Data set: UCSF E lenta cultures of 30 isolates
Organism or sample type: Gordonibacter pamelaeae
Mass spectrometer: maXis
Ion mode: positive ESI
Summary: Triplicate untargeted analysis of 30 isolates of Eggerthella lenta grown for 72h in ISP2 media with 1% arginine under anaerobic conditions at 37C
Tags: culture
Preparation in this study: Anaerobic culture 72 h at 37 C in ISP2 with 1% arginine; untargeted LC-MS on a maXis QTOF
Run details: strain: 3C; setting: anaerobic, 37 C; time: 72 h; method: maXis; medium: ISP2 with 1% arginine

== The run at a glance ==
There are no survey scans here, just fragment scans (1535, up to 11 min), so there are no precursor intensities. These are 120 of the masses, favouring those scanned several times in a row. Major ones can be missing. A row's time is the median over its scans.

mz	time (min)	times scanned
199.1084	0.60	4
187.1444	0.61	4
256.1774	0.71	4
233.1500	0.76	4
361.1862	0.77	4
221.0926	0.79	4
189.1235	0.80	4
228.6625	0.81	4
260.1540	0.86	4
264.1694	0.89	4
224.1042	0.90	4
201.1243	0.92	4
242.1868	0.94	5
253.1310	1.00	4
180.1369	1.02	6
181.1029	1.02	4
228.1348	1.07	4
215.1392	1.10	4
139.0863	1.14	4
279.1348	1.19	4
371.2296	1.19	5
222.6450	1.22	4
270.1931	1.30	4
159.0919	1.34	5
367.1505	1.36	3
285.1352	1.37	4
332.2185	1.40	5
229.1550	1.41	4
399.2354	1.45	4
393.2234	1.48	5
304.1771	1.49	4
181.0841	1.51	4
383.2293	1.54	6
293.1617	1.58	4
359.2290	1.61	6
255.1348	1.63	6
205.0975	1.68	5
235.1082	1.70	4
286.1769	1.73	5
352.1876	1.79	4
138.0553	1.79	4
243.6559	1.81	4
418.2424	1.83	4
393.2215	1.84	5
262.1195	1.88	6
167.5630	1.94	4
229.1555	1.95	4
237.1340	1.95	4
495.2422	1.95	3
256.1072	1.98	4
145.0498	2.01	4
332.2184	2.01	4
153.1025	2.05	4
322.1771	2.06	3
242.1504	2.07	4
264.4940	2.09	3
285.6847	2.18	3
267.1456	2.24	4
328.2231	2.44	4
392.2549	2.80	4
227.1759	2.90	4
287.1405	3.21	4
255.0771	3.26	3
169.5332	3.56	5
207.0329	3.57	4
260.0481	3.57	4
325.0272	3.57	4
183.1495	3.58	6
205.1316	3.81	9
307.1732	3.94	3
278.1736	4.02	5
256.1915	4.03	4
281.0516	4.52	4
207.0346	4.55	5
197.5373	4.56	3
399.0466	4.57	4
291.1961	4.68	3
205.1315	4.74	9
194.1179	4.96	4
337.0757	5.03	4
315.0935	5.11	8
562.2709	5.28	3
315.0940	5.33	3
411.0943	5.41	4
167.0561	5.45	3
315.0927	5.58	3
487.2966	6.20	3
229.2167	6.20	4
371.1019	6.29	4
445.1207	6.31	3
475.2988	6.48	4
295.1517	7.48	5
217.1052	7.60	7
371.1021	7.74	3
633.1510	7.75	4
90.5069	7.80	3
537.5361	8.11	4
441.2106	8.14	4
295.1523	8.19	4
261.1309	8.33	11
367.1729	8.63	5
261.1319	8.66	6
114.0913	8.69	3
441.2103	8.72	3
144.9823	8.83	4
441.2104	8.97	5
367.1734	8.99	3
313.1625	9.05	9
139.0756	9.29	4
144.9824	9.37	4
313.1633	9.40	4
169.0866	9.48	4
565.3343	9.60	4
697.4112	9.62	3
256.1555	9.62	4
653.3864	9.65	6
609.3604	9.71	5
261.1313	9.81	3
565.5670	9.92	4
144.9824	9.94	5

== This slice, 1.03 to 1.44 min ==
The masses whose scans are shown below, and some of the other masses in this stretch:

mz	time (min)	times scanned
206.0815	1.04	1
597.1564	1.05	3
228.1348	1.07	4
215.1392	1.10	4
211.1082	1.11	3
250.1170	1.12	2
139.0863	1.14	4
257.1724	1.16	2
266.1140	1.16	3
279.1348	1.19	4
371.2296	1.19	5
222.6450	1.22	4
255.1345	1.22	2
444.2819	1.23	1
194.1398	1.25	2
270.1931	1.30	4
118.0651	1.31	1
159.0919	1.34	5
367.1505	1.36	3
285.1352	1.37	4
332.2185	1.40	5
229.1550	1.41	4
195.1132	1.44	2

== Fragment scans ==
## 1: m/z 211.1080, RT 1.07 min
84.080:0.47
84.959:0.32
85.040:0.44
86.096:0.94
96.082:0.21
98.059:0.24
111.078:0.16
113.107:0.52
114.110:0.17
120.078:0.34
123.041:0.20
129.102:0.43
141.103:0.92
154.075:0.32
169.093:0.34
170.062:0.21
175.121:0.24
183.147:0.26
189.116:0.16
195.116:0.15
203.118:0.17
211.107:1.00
C10H15N2O3+; most likely C10H14N2O3 as [M+H]+. No structure assigned. Confidence 0.82.
Peak assignments:
- 84.080 C5H10N+
- 85.040 C3H5N2O+
- 86.096 C5H12N+
- 113.107 C6H13N2+
- 129.102 C6H13N2O+
- 141.103 C7H13N2O+
- 154.075 C7H10N2O2+•
- 211.107 precursor

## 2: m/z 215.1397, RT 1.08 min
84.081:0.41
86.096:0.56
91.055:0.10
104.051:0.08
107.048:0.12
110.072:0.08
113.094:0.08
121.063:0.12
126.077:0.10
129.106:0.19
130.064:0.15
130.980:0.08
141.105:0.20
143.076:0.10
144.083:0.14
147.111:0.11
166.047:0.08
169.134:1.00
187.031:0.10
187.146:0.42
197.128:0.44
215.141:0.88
C10H19N2O3+; most likely C10H18N2O3 as [M+H]+. No structure assigned. Confidence 0.82. Class: Carboxylic acids and derivatives.
Peak assignments:
- 84.081 C5H10N+
- 86.096 C5H12N+
- 91.055 C7H7+
- 169.134 C9H17N2O+
- 197.128 C10H17N2O2+
- 215.141 precursor

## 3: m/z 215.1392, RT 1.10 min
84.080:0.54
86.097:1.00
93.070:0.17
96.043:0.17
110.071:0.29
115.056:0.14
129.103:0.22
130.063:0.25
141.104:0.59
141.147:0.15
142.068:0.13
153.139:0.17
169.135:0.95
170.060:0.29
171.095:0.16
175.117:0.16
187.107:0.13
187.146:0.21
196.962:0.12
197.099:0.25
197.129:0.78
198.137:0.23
Losses from the precursor: H2O to 197.129, C2H4 to 187.107, CH2O2 to 169.135, C5H7NO3 to 86.097. Formula candidates: C10H19N2O3+ 0.90. If right, neutral C10H18N2O3, [M+H]+. Under C10H19N2O3+: peaks explained: 197.129 C10H17N2O2+, 169.135 C9H17N2O+, 153.139 C9H17N2+, 129.103 C6H13N2O+, 93.070 C7H9+, 86.097 C5H12N+, 84.080 C5H10N+.

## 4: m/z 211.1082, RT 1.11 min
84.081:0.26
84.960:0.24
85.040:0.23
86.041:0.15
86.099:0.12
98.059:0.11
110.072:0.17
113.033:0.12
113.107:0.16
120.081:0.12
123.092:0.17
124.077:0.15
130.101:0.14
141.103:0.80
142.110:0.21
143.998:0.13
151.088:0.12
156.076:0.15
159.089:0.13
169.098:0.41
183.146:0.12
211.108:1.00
C10H15N2O3+; most likely C10H14N2O3 as [M+H]+. No structure assigned. Confidence 0.74.
Peak assignments:
- 84.081 C5H10N+
- 85.040 C3H5N2O+
- 113.107 C6H13N2+
- 120.081 C8H10N+
- 123.092 C7H11N2+
- 124.077 C7H10NO+
- 141.103 C7H13N2O+
- 151.088 C8H11N2O+
- 169.098 C8H13N2O2+
- 211.108 precursor
Candidates for C10H14N2O3 [M+H]+, with the chance of each:
- 1-acetyl-3-(2-methylpropylidene)piperazine-2,5-dione, CC(=O)N1CC(=O)NC(=CC(C)C)C1=O (9%)
- CC(=O)C1=C2NCC(O)C(C)C2NC1=O (in silico) (4%)
- something else (87%)

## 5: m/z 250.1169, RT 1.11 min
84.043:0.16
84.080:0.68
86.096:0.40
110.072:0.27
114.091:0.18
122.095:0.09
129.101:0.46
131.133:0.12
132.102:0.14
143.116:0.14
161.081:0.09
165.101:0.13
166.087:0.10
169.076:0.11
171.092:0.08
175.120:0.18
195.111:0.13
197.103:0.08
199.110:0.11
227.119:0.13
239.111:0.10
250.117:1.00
Tentative composition C10H17N3NaO3+. Confidence 0.62.
Peak assignments:
- 84.043 C2H7NNaO+
- 84.080 C5H10N+
- 86.096 C5H12N+
- 110.072 C5H8N3+
- 114.091 C6H12NO+
- 122.095 C6H13NNa+
- 129.101 C6H13N2O+
- 132.102 C6H14NO2+
- 165.101 C7H14N2NaO+
- 166.087 C9H12NO2+
- 195.111 C8H16N2NaO2+
- 250.117 precursor

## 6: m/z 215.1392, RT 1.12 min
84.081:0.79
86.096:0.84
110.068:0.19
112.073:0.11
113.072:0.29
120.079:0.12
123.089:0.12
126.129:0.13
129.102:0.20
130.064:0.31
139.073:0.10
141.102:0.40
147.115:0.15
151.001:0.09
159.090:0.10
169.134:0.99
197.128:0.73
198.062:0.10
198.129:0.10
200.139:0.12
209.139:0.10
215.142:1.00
Losses from the precursor: H2O to 197.128, CH2O2 to 169.134, C5H7NO3 to 86.096. Formula candidates: C10H19N2O3+ 0.95. If right, neutral C10H18N2O3, [M+H]+. Under C10H19N2O3+: assigned ions: 197.128 C10H17N2O2+, 169.134 C9H17N2O+, 141.102 C7H13N2O+, 129.102 C6H13N2O+, 113.072 C5H9N2O+, 86.096 C5H12N+, 84.081 C5H10N+.

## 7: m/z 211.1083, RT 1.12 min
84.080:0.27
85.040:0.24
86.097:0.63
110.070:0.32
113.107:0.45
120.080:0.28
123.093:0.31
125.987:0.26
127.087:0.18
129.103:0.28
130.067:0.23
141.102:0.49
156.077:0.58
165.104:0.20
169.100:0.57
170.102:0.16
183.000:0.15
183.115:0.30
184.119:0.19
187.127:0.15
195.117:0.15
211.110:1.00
Losses from the precursor: CH2O2 to 165.104. Low-mass fragments fit 129.103 C6H13N2O+, 123.093 C7H11N2+, 113.107 C6H13N2+, 86.097 C5H12N+, 85.040 C3H5N2O+, 84.080 C5H10N+. Commonly read as 86.097 (leucine or isoleucine immonium), 84.080 (lysine or pipecolate immonium), though other structures fit.

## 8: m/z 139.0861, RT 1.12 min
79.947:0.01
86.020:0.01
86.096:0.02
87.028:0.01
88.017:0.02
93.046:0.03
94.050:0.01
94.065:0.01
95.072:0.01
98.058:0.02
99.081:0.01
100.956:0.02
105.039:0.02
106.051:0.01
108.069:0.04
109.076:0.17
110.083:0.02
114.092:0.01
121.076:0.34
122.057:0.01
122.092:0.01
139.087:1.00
C7H11N2O+; most likely C7H10N2O as [M+H]+. No structure assigned. This scan alone may not settle the call. Confidence 0.91.
Peak assignments:
- 93.046 C5H5N2+
- 108.069 C6H8N2+•
- 109.076 C6H9N2+
- 121.076 C7H9N2+
- 139.087 precursor
Candidates for C7H10N2O [M+H]+, with the chance of each:
- 2-(3-methylpyrazin-2-yl)ethanol, Cc1nccnc1CCO (14%)
- something else (86%)

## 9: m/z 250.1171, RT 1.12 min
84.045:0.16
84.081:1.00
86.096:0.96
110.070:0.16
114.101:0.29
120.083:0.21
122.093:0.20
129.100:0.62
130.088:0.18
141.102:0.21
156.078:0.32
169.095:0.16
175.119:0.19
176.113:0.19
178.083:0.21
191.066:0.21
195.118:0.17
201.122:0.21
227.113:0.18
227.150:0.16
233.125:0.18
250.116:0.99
Ion formula C10H17N3NaO3+; adduct and structure open. This ion alone may not settle the call.

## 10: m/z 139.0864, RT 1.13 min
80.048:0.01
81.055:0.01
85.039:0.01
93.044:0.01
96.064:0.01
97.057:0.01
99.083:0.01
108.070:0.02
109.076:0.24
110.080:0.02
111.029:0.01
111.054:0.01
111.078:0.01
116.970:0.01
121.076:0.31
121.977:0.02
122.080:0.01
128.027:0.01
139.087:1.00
C7H11N2O+; most likely C7H10N2O as [M+H]+. No structure assigned. This scan alone may not settle the call. Confidence 0.88.
Peak assignments:
- 93.044 C5H5N2+
- 109.076 C6H9N2+
- 121.076 C7H9N2+
- 139.087 precursor

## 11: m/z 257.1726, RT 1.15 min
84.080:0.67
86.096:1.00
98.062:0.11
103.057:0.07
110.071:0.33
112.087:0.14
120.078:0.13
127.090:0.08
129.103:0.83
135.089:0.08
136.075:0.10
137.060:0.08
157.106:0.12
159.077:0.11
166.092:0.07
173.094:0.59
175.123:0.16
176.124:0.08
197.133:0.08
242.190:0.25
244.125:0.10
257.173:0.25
Low-mass fragments fit 86.096 C5H12N+, 84.080 C5H10N+. Commonly read as 86.096 (leucine or isoleucine immonium), 84.080 (lysine or pipecolate immonium), though other structures fit.

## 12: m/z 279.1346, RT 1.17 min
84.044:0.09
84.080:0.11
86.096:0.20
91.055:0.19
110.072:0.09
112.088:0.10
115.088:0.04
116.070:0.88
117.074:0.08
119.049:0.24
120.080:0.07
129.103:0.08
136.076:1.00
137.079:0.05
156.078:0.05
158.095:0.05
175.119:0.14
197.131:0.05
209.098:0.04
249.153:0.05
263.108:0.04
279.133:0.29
Level 3: C14H18N2O4 | [M+H]+ | tyrosyl-proline or isomer | NC(Cc1ccc(O)cc1)C(=O)N1CCCC1C(=O)O. (Organic acids and derivatives > Carboxylic acids and derivatives).
Peak assignments:
- 84.044 C4H6NO+
- 84.080 C5H10N+
- 86.096 C5H12N+
- 91.055 C7H7+
- 116.070 C5H10NO2+
- 119.049 C8H7O+
- 136.076 C8H10NO+
- 279.133 precursor

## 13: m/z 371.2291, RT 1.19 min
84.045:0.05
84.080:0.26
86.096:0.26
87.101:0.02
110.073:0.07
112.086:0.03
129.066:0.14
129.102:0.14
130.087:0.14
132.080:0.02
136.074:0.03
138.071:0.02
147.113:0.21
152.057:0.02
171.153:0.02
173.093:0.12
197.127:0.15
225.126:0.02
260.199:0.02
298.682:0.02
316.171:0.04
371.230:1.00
Ion formula C17H31N4O5+; adduct and structure open. Confidence 1.00. Class: Polypeptides.
Peak assignments:
- 84.045 C4H6NO+
- 84.080 C5H10N+
- 86.096 C5H12N+
- 112.086 C5H10N3+
- 129.066 C5H9N2O2+
- 129.102 C6H13N2O+
- 130.087 C6H12NO2+
- 132.080 C9H10N+
- 136.074 C6H8N4+•
- 147.113 C6H15N2O2+
- 173.093 C7H13N2O3+
- 371.230 precursor
Candidates, with the chance of each:
- Pyroglutamylisoleucyllysine, CCC(C)C(NC(=O)C1CCC(=O)N1)C(=O)NC(CCCCN)C(=O)O as [M+H]+ (21%)
- PyroGlu-Leu-Lys, CC(C)CC(NC(=O)C1CCC(=O)N1)C(=O)NC(CCCCN)C(=O)O as [M+H]+ (7%)
- glutamylisoleucyllysine, CCC(C)C(NC(=O)C(N)CCC(=O)O)C(=O)NC(CCCCN)C(=O)O as [M+H-H2O]+ (4%)
- glutamylleucyllysine, CC(C)CC(NC(=O)C(N)CCC(=O)O)C(=O)NC(CCCCN)C(=O)O as [M+H-H2O]+ (4%)
- something else (64%)

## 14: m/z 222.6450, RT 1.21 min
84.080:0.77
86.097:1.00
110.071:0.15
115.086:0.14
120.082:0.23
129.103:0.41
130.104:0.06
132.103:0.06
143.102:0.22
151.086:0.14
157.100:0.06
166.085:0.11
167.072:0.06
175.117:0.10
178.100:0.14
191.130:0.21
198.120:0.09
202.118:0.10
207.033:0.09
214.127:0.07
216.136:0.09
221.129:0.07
No annotation.

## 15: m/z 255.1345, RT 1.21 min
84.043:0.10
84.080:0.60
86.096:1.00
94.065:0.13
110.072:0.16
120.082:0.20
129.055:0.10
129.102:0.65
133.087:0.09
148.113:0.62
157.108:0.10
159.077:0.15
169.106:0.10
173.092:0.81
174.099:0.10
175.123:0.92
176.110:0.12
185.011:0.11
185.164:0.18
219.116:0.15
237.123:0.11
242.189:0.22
Tentative composition C12H19N2O4+. Confidence 0.77.
Peak assignments:
- 84.080 C5H10N+
- 86.096 C5H12N+
- 94.065 C6H8N+
- 120.082 C8H10N+
- 129.055 C6H9O3+
- 129.102 C6H13N2O+
- 133.087 C6H13O3+
- 148.113 C10H14N+
- 159.077 C6H11N2O3+
- 173.092 C7H13N2O3+
- 175.123 C11H15N2+
- 237.123 C12H17N2O3+

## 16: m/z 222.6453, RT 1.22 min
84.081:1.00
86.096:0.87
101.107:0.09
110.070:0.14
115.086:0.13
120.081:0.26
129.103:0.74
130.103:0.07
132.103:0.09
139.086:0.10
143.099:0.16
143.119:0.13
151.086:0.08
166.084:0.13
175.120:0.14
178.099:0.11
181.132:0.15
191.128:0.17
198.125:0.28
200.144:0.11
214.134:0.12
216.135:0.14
Unassigned.

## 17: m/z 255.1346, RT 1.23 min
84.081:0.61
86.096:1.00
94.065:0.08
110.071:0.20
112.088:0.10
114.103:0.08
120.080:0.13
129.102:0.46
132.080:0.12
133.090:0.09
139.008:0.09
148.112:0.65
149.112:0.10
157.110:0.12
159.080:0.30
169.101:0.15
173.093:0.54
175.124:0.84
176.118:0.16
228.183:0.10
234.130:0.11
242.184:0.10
Tentative composition C12H19N2O4+. Confidence 0.77.
Peak assignments:
- 84.081 C5H10N+
- 86.096 C5H12N+
- 94.065 C6H8N+
- 129.102 C6H13N2O+
- 148.112 C10H14N+
- 173.093 C7H13N2O3+
- 175.124 C11H15N2+

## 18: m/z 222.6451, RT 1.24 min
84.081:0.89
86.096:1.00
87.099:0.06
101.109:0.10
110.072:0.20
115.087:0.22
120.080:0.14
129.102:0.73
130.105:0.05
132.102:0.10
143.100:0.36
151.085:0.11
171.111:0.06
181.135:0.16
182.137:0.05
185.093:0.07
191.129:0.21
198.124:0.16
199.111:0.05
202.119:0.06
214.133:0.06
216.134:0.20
Unknown.

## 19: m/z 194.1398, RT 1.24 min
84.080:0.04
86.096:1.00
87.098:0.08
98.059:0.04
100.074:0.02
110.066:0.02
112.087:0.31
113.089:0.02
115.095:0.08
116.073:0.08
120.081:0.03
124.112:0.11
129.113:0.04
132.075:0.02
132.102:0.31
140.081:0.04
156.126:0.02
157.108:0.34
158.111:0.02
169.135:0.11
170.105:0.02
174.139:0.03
Tentative composition C8H20NO4+. This scan alone may not settle the call. Confidence 0.82.
Peak assignments:
- 84.080 C5H10N+
- 86.096 C5H12N+
- 132.102 C6H14NO2+

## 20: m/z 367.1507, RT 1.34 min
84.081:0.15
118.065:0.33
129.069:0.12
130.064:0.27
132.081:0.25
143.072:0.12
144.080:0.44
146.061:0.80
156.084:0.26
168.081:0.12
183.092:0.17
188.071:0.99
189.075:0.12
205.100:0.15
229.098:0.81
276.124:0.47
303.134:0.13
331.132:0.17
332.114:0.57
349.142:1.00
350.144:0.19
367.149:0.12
Tentatively 1-beta-D-Glucopyranosyl-L-tryptophan, NC(Cc1cn(C2OC(CO)C(O)C(O)C2O)c2ccccc12)C(=O)O (C17H22N2O7, [M+H]+). Confidence 0.68. Class: Nucleoside and nucleotide analogues.
Peak assignments:
- 84.081 C5H10N+
- 118.065 C8H8N+
- 129.069 C10H9+
- 132.081 C9H10N+
- 144.080 C10H10N+
- 146.061 C9H8NO+
- 168.081 C12H10N+
- 183.092 C12H11N2+
- 188.071 C11H10NO2+
- 229.098 C13H13N2O2+
- 276.124 C15H18NO4+
- 303.134 C16H19N2O4+
- 332.114 C17H18NO6+
- 349.142 C17H21N2O6+
- 367.149 precursor
Candidates for C17H22N2O7 [M+H]+, with the chance of each:
- 1-beta-D-Glucopyranosyl-L-tryptophan, NC(Cc1cn(C2OC(CO)C(O)C(O)C2O)c2ccccc12)C(=O)O (68%)
- Tryptophan 2-C-mannoside, NC(Cc1c(C2OC(CO)C(O)C(O)C2O)[nH]c2ccccc12)C(=O)O (9%)
- something else (23%)

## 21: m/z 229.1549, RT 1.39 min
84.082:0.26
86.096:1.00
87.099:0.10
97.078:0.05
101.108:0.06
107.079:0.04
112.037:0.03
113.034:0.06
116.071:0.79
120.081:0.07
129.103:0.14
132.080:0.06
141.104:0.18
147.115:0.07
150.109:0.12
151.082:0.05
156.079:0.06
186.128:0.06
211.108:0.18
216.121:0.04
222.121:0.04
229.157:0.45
C11H21N2O3+; most likely C11H20N2O3 as [M+H]+. No structure assigned. Confidence 0.92. Class: Carboxylic acids and derivatives.
Peak assignments:
- 84.082 C5H10N+
- 86.096 C5H12N+
- 101.108 C5H13N2+
- 113.034 C4H5N2O2+
- 116.071 C5H10NO2+
- 120.081 C8H10N+
- 129.103 C6H13N2O+
- 141.104 C7H13N2O+
- 229.157 precursor

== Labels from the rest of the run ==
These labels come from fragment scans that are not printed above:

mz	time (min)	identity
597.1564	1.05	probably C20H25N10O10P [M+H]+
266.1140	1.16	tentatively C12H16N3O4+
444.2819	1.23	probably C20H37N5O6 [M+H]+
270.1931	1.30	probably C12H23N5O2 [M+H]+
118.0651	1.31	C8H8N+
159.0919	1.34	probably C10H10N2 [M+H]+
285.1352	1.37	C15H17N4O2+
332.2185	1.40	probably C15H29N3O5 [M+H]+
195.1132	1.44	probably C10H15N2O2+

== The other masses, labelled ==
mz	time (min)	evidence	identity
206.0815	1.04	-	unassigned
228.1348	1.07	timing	probably [M+NH4]+ of the molecule that gives 211.1082 (C10H14N2O3)
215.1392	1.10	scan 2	probably C10H18N2O3 [M+H]+
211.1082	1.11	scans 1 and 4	probably C10H14N2O3 [M+H]+
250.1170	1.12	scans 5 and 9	tentatively C10H17N3NaO3+
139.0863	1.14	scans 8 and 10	probably C7H10N2O [M+H]+
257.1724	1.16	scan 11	unassigned
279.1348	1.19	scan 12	tentatively tyrosyl-proline or an isomer, C14H18N2O4 [M+H]+
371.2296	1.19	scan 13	C17H31N4O5+
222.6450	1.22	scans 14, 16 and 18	unassigned
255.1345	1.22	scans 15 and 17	tentatively C12H19N2O4+
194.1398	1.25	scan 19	tentatively C8H20NO4+
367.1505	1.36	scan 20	tentatively 1-beta-D-Glucopyranosyl-L-tryptophan, C17H22N2O7 [M+H]+
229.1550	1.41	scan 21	probably C11H20N2O3 [M+H]+

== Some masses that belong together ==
- At 1.11 min, 2 masses probably come from one molecule, C10H14N2O3: 211.1082 [M+H]+ and 228.1348 [M+NH4]+.